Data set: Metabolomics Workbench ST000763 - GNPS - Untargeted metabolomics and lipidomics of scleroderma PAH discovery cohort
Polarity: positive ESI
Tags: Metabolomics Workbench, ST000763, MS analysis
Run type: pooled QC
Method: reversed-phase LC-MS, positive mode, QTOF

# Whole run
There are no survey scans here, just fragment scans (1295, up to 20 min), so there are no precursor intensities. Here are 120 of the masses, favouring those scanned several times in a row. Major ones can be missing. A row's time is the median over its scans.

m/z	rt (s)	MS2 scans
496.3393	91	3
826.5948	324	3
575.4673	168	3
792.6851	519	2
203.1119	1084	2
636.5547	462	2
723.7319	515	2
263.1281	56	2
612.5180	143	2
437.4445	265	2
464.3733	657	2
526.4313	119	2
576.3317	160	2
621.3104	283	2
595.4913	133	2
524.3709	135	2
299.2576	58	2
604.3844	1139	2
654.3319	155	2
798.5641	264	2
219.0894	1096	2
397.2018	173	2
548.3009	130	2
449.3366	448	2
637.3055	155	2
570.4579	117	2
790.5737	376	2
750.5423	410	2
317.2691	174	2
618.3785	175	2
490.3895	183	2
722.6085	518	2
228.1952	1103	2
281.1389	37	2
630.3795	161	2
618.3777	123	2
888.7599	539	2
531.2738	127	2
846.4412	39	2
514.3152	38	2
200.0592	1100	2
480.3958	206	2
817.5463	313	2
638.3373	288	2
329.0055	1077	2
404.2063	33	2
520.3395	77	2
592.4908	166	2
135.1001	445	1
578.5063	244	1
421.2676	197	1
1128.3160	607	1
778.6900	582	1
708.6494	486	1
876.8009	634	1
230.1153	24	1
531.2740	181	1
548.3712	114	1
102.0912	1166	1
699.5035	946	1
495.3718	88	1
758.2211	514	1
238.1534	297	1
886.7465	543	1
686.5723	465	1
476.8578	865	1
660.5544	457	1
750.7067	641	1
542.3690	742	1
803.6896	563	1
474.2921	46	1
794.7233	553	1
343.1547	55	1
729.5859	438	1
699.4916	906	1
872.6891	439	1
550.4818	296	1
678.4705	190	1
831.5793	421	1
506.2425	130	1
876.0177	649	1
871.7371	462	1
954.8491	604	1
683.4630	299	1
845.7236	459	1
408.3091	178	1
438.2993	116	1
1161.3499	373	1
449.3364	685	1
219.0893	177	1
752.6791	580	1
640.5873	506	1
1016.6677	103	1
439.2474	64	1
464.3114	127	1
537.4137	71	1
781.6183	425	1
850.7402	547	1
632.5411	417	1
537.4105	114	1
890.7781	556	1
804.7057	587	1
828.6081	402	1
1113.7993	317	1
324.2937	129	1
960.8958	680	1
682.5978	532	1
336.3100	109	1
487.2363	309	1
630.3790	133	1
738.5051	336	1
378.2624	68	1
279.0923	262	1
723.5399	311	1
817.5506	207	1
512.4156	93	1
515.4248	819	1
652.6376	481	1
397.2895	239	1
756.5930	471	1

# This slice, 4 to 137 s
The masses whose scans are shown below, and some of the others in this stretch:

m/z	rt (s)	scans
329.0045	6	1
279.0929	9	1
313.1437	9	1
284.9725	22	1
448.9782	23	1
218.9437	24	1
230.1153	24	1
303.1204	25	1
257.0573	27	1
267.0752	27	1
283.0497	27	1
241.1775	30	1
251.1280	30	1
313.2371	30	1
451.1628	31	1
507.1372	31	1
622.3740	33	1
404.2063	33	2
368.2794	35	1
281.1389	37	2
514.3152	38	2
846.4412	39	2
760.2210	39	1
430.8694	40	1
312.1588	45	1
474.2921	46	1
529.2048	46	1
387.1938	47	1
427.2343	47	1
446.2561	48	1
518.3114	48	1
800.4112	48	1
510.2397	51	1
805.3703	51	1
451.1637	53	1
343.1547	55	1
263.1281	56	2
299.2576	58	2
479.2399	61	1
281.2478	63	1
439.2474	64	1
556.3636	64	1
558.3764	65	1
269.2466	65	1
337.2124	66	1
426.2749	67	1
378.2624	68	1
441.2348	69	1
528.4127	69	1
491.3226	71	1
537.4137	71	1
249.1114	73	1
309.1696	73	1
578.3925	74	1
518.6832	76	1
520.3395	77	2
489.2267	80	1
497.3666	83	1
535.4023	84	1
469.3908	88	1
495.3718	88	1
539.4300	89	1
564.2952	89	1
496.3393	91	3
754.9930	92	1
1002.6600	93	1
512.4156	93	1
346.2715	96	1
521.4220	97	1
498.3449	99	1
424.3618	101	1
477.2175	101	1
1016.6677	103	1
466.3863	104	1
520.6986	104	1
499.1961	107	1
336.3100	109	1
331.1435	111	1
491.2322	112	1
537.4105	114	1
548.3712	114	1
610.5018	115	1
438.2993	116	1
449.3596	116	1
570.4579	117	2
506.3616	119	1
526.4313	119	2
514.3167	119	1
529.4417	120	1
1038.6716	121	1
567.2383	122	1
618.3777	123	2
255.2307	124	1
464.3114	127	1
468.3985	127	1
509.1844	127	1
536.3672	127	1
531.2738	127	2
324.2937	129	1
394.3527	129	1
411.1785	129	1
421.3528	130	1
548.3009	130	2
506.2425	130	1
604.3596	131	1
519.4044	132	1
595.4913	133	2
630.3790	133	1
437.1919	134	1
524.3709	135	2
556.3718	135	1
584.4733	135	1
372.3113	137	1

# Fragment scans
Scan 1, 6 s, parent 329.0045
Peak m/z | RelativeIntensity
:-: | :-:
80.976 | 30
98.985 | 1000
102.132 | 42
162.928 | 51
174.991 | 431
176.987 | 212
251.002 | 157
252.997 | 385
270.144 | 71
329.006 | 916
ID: No confident formula. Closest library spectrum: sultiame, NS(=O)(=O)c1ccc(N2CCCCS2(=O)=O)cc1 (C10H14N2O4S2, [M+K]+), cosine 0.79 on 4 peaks; too weak to name it.

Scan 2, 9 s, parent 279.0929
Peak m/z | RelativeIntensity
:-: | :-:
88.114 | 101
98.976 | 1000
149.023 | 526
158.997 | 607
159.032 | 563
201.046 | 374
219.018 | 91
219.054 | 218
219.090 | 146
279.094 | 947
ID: Ion formula C18H16OP+; adduct and structure open. Much of the strong signal is not assigned to this ion.

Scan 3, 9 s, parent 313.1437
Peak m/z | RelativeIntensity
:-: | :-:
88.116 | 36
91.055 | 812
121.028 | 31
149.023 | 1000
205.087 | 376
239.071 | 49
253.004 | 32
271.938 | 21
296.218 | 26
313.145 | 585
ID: Likely Benzyl butyl phthalate, CCCCOC(=O)c1ccccc1C(=O)OCc1ccccc1 or a close isomer (C19H20O4, [M+H]+). Confidence 0.81. Class: Benzene and substituted derivatives.
Peak assignments:
91.055: C7H7+
149.023: C8H5O3+
205.087: C12H13O3+
239.071: C15H11O3+ (C4H10O lost)
313.145: precursor
Ranked candidates for C19H20O4 [M+H]+:
Benzyl butyl phthalate, CCCCOC(=O)c1ccccc1C(=O)OCc1ccccc1 45%
something else 55%

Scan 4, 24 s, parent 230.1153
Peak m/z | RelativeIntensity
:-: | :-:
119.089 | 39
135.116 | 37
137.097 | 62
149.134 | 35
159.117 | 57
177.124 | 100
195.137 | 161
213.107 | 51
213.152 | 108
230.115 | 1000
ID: Small ions: 159.117 C12H15+, 137.097 C9H13O+. No confident formula. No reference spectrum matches.

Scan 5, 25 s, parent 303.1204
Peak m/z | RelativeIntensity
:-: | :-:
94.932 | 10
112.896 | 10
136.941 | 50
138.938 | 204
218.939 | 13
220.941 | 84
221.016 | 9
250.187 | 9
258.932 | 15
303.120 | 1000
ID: Tentative composition C15H20NaO5+. Another ion of the same compound would help confirm this.

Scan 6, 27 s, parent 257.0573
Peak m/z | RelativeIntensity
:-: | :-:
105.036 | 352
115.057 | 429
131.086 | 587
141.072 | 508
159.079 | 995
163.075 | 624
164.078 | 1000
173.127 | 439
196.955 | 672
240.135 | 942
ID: Small ions: 131.086 C10H11+. No confident formula. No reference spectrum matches.

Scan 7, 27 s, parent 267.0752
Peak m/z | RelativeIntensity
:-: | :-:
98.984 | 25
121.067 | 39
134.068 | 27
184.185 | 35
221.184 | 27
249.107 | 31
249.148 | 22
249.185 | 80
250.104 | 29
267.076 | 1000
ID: No confident formula. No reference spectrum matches.

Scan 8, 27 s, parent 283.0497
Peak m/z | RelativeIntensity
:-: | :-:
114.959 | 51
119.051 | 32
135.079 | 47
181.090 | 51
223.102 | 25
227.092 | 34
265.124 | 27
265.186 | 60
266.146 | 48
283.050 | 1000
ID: No confident formula. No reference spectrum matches.

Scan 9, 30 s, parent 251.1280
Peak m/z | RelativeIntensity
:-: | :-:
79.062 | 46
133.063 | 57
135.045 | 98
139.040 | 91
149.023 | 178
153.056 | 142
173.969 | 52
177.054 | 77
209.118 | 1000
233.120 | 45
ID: Ion formula C14H19O4+; adduct and structure open. This scan alone may not settle the call. Confidence 0.90.
Peak assignments:
135.045: C8H7O2+
149.023: C8H5O3+
153.056: C8H9O3+ (C6H10O lost)
209.118: C12H17O3+ (C2H2O lost)

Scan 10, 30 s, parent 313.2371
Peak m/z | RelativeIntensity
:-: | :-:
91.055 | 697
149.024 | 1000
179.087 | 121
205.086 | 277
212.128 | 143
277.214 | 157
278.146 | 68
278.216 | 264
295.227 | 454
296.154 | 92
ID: Tentative composition C18H33O4+. Another ion of the same compound would help confirm this.

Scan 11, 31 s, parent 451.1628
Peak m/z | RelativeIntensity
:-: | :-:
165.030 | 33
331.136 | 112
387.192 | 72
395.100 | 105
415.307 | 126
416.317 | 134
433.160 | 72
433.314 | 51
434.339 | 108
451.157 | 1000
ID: Precursor loses C4H8 to 395.100. No confident formula. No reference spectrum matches.

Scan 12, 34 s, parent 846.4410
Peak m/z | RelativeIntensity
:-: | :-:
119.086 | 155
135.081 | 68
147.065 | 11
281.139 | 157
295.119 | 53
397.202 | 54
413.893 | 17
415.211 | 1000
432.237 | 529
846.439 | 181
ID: Small ions: 135.081 C9H11O+, 119.086 C9H11+. No confident formula. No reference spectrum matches.

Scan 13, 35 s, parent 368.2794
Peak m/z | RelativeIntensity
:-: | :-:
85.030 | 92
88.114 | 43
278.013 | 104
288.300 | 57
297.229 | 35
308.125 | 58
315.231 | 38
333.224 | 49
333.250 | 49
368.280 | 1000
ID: Tentative composition C21H38NO4+.

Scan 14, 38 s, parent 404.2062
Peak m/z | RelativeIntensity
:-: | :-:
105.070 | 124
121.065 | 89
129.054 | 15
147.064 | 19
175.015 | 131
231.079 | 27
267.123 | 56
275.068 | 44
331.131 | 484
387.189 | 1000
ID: Tentative composition C22H30NO6+. Much of the strong signal is not assigned to this ion.

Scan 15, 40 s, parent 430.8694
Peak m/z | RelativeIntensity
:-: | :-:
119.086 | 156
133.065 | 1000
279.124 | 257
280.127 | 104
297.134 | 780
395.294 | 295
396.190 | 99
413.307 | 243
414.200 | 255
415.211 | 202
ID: Small ions: 119.086 C9H11+. No confident formula. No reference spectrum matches.

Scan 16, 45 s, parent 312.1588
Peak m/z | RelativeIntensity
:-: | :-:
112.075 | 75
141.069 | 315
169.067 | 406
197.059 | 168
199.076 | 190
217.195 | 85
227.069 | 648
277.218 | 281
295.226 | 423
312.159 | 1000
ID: Ion formula C19H22NO3+; adduct and structure open. This scan alone may not settle the call.

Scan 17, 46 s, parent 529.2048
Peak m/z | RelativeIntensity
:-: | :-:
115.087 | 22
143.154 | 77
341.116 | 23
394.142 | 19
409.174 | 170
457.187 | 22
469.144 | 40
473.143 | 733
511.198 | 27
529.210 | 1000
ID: Precursor loses C4H8 to 473.143. Ranked ion formulas (unconfirmed): C27H30N4NaO6+, score 0.09. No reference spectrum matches.

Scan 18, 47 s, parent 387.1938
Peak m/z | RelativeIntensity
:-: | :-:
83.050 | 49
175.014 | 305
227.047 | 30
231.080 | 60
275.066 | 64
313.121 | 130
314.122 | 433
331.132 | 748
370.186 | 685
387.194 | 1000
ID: Precursor loses C4H8 to 331.132. Small ions: 83.050 C5H7O+. No confident formula. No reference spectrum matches.

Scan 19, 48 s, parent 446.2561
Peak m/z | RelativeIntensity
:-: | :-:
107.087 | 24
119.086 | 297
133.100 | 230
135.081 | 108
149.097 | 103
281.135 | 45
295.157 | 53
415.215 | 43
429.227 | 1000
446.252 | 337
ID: Small ions: 149.097 C10H13O+, 135.081 C9H11O+, 119.086 C9H11+. No confident formula. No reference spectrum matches.

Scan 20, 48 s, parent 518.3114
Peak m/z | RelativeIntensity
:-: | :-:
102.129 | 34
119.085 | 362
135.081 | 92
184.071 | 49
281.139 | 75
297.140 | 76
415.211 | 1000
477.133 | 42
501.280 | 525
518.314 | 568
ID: Small ions: 135.081 C9H11O+, 119.085 C9H11+. No confident formula. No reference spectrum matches.

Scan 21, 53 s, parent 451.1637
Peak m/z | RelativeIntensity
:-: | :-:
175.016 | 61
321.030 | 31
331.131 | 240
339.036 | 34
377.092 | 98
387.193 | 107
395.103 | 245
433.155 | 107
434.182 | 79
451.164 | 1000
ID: Precursor loses H2O to 433.155, C4H8 to 395.103. Ranked ion formulas (unconfirmed): C21H28N2O7P+, score 0.27. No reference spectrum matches.

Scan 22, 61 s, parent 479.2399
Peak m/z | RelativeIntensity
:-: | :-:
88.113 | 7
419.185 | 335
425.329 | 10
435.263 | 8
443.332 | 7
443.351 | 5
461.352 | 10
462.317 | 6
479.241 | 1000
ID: Tentative composition C27H36NaO6+. This scan alone may not settle the call. Confidence 0.86.
Peak assignments:
419.185: C24H28NaO5+ (C3H8O lost)
479.241: precursor

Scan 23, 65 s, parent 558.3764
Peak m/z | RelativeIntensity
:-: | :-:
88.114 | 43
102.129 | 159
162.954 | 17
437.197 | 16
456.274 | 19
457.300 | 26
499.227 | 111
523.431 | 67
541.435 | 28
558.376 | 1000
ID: No confident formula. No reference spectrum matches.

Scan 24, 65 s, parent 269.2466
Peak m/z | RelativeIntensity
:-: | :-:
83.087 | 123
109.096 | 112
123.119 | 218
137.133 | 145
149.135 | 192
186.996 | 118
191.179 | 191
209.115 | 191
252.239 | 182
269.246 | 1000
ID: Tentative composition C17H33O2+. This scan alone may not settle the call.

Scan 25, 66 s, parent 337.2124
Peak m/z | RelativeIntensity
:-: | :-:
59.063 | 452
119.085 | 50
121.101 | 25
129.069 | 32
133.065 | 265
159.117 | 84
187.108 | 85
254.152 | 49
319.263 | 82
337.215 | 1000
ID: Small ions: 159.117 C12H15+, 129.069 C10H9+, 121.101 C9H13+. No confident formula. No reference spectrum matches.

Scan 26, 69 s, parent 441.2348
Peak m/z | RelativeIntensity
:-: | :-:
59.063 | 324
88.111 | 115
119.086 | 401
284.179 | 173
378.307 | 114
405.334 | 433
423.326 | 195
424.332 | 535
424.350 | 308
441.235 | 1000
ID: Small ions: 119.086 C9H11+. No confident formula. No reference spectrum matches.

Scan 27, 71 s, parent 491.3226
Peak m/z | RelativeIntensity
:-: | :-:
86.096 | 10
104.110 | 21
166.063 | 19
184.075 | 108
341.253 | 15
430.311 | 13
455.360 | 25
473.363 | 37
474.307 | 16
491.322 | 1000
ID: Small ions: 86.096 C5H12N+. No confident formula. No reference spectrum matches.

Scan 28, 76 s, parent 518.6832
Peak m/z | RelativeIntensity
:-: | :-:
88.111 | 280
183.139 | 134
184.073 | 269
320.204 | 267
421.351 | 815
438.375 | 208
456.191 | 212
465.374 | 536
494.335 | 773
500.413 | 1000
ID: No confident formula. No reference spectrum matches.

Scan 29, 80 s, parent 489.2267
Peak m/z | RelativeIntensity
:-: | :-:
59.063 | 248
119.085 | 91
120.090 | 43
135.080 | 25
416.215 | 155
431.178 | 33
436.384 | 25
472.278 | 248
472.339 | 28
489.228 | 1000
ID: Small ions: 119.085 C9H11+. No confident formula. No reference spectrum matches.

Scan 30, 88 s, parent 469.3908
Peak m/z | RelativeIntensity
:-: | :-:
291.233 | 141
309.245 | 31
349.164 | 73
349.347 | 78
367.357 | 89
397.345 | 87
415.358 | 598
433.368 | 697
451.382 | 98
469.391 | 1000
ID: Likely formula C28H52O5 ([M+H]+, ion C28H53O5+). Confidence 0.87.
Peak assignments:
349.347: C24H45O+
367.357: C24H47O2+
415.358: C28H47O2+ (3 H2O lost)
433.368: C28H49O3+ (2 H2O lost)
451.382: C28H51O4+ (H2O lost)
469.391: precursor

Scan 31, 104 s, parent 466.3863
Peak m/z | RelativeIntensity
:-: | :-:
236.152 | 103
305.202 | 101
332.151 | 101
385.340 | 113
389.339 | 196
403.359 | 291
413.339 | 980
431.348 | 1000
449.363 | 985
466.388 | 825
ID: Tentative composition C28H52NO4+. This scan alone may not settle the call.

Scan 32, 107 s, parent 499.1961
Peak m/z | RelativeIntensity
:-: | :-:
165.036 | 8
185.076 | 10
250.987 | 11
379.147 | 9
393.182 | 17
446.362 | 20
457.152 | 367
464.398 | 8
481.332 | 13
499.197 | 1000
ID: Tentative composition C22H38NaO7P2+. Another ion of the same compound would help confirm this. Confidence 0.54.
Peak assignments:
457.152: C19H32NaO7P2+ (C3H6 lost)
499.197: precursor

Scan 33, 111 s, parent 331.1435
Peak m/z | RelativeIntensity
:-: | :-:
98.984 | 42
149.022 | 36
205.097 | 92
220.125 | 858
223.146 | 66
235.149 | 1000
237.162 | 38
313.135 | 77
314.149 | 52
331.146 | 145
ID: Ranked ion formulas (unconfirmed): C18H20FN2O3+, score 0.53; C13H23N4O4S+, score 0.12. If right, neutral C18H19FN2O3, [M+H]+. If C18H20FN2O3+: fragment formulas: 313.135 C18H18FN2O2+, 235.149 C15H20FO+, 205.097 C11H13N2O2+. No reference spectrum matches.

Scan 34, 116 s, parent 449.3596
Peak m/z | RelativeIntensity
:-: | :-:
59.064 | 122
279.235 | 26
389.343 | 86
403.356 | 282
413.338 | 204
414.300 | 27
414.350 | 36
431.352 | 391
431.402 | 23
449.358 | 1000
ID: Precursor loses 2 H2O to 413.338, CH2O2 to 403.356. Ranked ion formulas (unconfirmed): C26H50NaO4+, score 0.09. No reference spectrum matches.

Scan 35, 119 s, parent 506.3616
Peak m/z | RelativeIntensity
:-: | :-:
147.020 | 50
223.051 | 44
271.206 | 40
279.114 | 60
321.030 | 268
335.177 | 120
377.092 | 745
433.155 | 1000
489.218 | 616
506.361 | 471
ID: Tentative composition C26H53NO6P+. Much of the strong signal is not assigned to this ion.

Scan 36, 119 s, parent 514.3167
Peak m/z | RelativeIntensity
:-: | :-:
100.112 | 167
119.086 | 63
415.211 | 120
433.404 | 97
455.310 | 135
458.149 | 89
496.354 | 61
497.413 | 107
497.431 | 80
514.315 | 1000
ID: Small ions: 119.086 C9H11+, 100.112 C6H14N+. No confident formula. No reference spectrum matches.

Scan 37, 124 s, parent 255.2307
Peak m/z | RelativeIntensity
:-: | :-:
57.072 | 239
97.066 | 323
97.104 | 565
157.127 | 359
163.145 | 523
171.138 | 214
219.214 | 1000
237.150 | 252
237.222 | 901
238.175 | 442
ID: No confident formula. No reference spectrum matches.

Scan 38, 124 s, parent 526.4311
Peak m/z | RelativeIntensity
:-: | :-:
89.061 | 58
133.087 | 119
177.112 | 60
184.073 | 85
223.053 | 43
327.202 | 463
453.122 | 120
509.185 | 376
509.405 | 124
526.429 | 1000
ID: Likely formula C27H56O8 ([M+NH4]+, ion C27H60NO8+). Confidence 0.89. Class: Organooxygen compounds.
Peak assignments:
327.202: C14H31O8+
509.405: C27H57O8+ (NH3 lost)
526.429: precursor

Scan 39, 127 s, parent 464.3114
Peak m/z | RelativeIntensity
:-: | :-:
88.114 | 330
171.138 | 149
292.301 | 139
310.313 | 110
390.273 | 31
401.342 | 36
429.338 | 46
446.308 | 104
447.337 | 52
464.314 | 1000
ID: Ion formula C23H47NO6P+; adduct and structure open.

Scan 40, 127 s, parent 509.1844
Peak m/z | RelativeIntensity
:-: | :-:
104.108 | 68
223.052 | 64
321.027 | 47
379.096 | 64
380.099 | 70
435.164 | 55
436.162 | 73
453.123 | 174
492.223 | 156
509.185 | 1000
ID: Precursor loses C4H8 to 453.123. Small ions: 104.108 C5H14NO+. Often a marker: 104.108 (choline); isomers are possible. No confident formula. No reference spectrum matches.

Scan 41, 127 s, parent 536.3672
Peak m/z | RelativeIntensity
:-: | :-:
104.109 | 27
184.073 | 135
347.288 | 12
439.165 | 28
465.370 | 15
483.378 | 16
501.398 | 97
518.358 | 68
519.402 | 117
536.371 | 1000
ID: Ion formula C27H55NO7P+; adduct and structure open. This scan alone may not settle the call.

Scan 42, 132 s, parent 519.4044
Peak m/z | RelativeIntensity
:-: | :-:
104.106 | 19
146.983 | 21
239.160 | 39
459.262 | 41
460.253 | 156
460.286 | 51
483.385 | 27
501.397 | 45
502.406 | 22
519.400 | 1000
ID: Precursor loses H2O to 501.397, 2 H2O to 483.385. No confident formula. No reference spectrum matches.

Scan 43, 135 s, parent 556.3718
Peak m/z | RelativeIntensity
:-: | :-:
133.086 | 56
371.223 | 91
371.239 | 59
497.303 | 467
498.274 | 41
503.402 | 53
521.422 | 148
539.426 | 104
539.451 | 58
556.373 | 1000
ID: Small ions: 133.086 C6H13O3+. No confident formula. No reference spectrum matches.

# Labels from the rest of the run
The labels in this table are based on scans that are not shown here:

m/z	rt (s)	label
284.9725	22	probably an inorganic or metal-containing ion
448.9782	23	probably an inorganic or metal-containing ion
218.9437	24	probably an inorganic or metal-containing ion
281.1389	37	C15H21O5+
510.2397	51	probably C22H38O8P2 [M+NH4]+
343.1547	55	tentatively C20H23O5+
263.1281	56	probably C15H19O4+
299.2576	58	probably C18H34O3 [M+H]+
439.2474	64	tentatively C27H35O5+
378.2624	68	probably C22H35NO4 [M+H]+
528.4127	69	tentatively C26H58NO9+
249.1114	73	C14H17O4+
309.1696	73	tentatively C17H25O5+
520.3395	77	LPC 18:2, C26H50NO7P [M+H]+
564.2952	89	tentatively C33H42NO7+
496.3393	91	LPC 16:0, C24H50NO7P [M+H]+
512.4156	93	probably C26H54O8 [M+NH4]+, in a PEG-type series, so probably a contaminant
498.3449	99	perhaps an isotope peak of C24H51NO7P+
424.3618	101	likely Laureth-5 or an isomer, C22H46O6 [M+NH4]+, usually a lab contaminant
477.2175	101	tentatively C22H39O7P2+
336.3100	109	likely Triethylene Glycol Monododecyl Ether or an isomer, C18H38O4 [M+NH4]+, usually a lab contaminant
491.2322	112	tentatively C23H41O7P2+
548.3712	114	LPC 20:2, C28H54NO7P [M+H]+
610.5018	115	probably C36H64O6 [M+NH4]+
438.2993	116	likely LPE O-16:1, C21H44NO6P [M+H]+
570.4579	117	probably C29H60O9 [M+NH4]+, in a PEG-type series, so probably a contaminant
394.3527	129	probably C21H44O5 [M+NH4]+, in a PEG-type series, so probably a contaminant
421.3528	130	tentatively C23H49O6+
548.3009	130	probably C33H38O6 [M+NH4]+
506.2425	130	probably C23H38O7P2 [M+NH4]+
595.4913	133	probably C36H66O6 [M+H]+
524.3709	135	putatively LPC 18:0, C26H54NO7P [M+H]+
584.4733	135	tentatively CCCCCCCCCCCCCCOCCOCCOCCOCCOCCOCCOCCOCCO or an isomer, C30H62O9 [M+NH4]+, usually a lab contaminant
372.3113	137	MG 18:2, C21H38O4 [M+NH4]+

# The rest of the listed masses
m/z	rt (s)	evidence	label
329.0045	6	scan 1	unknown
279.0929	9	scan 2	probably C18H16OP+ (the spectrum may be mixed)
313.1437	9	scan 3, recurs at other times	likely Benzyl butyl phthalate or an isomer, C19H20O4 [M+H]+, usually a lab contaminant (perhaps background, or a peak's tail)
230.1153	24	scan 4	unknown
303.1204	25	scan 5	tentatively C15H20NaO5+
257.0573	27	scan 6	unknown
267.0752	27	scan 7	unknown
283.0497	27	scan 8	unknown
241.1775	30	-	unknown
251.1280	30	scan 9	probably C14H19O4+
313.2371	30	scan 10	tentatively C18H33O4+
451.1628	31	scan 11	unknown
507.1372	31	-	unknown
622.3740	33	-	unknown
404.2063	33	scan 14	tentatively C22H30NO6+ (the spectrum may be mixed)
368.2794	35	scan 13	tentatively C21H38NO4+
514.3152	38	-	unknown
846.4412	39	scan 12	unknown
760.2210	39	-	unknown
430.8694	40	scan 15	unknown
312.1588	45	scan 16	probably C19H22NO3+
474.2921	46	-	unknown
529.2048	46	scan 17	unknown
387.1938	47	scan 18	unknown
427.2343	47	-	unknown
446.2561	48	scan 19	unknown
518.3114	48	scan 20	unknown
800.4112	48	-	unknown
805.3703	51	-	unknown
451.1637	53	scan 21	unknown
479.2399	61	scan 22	tentatively C27H36NaO6+
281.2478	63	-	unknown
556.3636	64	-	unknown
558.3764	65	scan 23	unknown
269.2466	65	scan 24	tentatively C17H33O2+
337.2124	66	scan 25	unknown
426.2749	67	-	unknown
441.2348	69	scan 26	unknown
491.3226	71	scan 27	unknown
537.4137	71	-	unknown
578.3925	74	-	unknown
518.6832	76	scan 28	unknown
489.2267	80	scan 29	unknown
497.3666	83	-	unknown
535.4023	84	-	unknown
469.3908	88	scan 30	probably C28H52O5 [M+H]+
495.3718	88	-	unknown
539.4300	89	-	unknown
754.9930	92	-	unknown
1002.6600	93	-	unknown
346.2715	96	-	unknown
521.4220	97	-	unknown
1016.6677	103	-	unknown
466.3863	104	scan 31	tentatively C28H52NO4+
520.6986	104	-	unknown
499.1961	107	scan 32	tentatively C22H38NaO7P2+
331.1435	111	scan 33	unknown
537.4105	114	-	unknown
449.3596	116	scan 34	unknown
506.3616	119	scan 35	tentatively C26H53NO6P+ (the spectrum may be mixed)
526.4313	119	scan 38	probably C27H56O8 [M+NH4]+, in a PEG-type series, so probably a contaminant
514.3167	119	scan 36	unknown
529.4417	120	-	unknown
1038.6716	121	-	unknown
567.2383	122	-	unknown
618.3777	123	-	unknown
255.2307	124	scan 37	unknown
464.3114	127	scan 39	probably C23H47NO6P+
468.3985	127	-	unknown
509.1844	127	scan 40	unknown
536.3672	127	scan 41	probably C27H55NO7P+
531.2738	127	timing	probably [M+H]+ of the molecule that gives 548.3009 (C33H38O6)
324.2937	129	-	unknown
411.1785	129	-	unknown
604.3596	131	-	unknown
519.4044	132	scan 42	unknown
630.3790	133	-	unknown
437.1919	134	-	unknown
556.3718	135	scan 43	unknown

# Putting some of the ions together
- At 130 s, 2 masses probably come from one molecule, C33H38O6: 548.3009 [M+NH4]+ and 531.2738 [M+H]+.